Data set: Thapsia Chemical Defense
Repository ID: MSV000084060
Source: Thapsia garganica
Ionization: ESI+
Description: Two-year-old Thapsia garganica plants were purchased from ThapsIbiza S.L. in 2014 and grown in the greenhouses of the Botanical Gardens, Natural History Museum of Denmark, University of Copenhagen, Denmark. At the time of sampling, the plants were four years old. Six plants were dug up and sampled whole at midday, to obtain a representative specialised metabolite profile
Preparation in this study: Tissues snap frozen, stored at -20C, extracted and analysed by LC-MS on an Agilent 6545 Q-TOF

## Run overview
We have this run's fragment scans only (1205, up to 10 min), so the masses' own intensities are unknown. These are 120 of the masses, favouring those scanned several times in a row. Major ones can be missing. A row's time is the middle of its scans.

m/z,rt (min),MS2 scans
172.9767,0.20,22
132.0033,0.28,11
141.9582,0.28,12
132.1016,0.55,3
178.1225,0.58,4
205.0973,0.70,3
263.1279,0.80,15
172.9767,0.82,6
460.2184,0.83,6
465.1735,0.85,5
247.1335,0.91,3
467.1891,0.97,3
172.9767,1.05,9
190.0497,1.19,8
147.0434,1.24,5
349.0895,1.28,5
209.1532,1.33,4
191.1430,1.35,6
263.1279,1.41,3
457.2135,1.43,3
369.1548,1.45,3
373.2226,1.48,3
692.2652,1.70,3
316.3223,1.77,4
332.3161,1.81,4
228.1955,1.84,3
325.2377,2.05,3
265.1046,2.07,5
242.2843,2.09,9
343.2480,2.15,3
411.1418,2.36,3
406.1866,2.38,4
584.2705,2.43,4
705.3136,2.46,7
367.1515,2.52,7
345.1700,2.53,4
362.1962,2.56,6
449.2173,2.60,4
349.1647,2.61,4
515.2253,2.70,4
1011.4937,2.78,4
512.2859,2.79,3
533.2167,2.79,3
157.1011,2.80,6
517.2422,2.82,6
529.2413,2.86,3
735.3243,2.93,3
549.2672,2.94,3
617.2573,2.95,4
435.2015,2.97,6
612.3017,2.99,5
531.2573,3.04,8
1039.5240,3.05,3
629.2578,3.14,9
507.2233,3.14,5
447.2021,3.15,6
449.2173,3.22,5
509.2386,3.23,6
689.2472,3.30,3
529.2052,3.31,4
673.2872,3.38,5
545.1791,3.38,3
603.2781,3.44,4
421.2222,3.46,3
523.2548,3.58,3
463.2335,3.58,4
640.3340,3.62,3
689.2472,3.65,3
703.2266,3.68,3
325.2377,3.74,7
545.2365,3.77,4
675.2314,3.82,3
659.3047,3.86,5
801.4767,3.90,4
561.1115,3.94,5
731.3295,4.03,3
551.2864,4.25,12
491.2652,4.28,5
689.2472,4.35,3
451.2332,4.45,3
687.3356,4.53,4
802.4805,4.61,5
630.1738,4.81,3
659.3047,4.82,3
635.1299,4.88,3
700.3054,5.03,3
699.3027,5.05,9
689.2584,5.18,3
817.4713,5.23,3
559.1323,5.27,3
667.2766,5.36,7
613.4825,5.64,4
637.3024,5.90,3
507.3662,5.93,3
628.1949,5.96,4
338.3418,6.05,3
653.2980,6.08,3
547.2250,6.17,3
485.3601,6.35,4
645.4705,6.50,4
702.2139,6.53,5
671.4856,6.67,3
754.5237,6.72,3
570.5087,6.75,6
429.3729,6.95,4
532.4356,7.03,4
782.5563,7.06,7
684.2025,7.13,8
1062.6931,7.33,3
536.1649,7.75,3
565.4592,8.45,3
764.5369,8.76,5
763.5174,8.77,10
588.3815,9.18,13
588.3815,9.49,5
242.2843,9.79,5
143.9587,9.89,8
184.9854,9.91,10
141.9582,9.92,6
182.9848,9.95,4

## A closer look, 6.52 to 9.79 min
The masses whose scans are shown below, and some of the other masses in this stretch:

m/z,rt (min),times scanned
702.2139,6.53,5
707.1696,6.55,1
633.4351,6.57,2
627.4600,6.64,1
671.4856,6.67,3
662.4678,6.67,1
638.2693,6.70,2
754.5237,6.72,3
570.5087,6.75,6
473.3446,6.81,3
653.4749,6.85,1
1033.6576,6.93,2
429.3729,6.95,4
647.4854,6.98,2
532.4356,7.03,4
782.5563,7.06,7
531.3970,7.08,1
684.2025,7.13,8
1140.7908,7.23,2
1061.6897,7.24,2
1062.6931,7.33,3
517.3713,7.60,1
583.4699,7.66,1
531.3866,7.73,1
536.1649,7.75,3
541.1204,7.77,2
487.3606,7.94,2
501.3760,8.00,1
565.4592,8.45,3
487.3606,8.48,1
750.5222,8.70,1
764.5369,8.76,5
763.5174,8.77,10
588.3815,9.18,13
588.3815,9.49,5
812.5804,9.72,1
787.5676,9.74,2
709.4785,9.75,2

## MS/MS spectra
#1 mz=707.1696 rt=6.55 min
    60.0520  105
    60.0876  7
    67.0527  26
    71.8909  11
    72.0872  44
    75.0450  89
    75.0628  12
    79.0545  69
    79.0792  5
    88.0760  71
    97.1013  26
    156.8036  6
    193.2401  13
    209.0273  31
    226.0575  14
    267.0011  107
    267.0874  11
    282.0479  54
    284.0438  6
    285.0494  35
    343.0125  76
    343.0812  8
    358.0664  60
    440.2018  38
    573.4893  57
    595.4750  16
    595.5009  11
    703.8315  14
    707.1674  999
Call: Small ions: 97.1013 C7H13+, 88.0760 C4H10NO+, 79.0545 C6H7+, 75.0450 C3H7O2+.

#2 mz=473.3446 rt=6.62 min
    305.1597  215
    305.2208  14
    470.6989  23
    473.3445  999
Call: Best ion formula, uncertain: C24H50NaO7+. A better scan would help confirm this.

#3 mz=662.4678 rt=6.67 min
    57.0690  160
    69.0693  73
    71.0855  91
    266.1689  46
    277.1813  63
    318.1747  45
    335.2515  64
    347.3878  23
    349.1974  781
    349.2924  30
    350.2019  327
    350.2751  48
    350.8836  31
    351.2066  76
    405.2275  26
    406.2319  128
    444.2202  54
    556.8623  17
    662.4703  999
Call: Best ion formula, uncertain: C37H66NaO8+. The selected precursor is its M+1 isotope peak.

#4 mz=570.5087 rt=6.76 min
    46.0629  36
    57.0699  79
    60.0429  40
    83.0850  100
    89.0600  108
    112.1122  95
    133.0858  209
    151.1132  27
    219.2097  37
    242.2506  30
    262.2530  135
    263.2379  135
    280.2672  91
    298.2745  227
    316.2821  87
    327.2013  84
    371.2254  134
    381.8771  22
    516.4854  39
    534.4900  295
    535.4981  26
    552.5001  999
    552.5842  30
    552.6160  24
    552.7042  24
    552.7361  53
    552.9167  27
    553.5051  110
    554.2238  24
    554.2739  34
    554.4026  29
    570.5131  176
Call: Tentatively the lipid Cer 34:1;O4 (C34H67NO5, [M+H]+).
Peak assignments: 57.0699 C4H9+; 83.0850 C6H11+; 112.1122 C7H14N+; 262.2530 C18H32N+; 263.2379 C18H31O+; 298.2745 C18H36NO2+; 316.2821 C18H38NO3+; 534.4900 C34H64NO3+; 552.5001 C34H66NO4+; 570.5131 C34H68NO5+ precursor

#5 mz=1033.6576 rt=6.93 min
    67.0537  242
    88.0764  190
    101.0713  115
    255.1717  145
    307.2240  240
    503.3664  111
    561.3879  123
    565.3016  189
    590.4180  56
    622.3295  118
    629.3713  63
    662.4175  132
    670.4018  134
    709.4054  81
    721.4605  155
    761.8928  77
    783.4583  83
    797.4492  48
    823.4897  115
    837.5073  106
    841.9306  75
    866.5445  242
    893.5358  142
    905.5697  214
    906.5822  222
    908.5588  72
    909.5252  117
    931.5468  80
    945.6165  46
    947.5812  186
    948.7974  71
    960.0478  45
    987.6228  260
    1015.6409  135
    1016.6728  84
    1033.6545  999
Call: Small ions: 101.0713 C4H9N2O+, 88.0764 C4H10NO+, 67.0537 C5H7+.

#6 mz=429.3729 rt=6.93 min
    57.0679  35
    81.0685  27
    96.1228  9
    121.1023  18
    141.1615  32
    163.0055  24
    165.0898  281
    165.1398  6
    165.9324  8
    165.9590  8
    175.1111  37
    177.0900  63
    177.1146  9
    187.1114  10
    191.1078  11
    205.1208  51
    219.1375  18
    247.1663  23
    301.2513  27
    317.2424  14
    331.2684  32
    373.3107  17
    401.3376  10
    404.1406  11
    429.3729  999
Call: Best ion formula, uncertain: C29H49O2+.
Peak assignments: 165.0898 C10H13O2+; 175.1111 C12H15O+; 177.0900 C11H13O2+; 205.1208 C13H17O2+; 219.1375 C14H19O2+; 301.2513 C21H33O+; 373.3107 C25H41O2+; 429.3729 C29H49O2+ precursor

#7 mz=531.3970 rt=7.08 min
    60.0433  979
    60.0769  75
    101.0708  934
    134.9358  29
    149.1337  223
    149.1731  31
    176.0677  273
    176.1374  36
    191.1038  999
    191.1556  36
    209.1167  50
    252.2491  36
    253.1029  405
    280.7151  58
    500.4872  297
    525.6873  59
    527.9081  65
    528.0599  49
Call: Small ions: 101.0708 C4H9N2O+, 60.0433 C2H6NO+.

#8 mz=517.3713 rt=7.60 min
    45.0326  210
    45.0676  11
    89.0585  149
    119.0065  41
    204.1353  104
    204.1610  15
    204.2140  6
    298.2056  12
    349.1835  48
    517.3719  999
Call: [M+Na]+ of C26H54O8; probably Dodecylheptaglycol, CCCCCCCCCCCCOCCOCCOCCOCCOCCOCCOCCO or a near isomer.
Peak assignments: 45.0326 C2H5O+; 89.0585 C4H9O2+; 349.1835 C14H30NaO8+; 517.3719 C26H54NaO8+ precursor

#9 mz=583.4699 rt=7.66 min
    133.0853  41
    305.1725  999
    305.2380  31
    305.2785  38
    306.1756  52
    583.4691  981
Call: Best ion formula, uncertain: C36H64NaO4+.

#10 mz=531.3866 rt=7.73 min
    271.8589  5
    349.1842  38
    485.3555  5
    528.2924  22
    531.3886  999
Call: C27H56NaO8+; most likely C27H56O8 as [M+Na]+. No structure assigned. Class: Organooxygen compounds. Another ion of the same compound would help confirm this.
Peak assignments: 349.1842 C14H30NaO8+; 531.3886 C27H56NaO8+ precursor

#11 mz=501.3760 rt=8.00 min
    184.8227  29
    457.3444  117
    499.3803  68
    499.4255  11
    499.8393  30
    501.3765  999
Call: Best ion formula, uncertain: C26H54NaO7+. A better scan would help confirm this.

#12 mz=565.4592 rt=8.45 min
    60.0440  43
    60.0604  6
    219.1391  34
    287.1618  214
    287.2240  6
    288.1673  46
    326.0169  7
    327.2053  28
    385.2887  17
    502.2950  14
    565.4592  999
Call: Candidate ion formulas, none certain: C33H61N2O5+, score 0.12. Small ions: 60.0440 C2H6NO+.

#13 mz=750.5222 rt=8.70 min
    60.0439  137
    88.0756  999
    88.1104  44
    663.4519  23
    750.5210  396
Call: Small ions: 88.0756 C4H10NO+, 60.0439 C2H6NO+.

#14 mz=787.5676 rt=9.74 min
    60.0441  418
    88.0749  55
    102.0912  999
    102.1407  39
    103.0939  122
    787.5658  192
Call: Small ions: 88.0749 C4H10NO+, 60.0441 C2H6NO+.

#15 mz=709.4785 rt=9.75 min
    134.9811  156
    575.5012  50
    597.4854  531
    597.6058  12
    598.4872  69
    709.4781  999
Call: Ion formula C38H71NaO8P+; adduct and structure open.

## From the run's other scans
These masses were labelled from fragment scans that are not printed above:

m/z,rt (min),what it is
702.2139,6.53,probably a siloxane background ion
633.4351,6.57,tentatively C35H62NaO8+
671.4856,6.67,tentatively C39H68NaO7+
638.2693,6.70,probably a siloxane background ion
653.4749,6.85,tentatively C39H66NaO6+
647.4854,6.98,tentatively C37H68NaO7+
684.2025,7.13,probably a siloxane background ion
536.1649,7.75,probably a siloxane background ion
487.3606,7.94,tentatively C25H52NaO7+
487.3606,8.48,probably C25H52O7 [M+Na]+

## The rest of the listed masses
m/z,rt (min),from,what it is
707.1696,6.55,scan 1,unknown
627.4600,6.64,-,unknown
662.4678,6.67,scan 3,perhaps an isotope peak of C37H66NaO8+
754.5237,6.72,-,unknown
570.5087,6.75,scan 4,"tentatively Cer 34:1;O4, C34H67NO5 [M+H]+"
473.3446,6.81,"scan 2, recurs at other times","tentatively C24H50NaO7+ (perhaps background, or a peak's tail)"
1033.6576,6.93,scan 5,unknown
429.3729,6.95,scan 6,tentatively C29H49O2+
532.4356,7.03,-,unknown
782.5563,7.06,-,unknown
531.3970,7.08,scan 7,unknown
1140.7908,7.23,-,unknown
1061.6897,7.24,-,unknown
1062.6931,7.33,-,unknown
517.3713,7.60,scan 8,"likely Dodecylheptaglycol or an isomer, C26H54O8 [M+Na]+, usually a lab contaminant"
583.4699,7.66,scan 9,tentatively C36H64NaO4+
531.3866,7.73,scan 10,probably C27H56O8 [M+Na]+
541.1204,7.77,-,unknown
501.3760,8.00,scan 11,tentatively C26H54NaO7+
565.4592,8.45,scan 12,unknown
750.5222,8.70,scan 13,unknown
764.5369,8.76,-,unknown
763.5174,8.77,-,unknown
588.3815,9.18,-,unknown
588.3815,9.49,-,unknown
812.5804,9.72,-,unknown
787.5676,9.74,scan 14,unknown
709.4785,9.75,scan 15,probably C38H71NaO8P+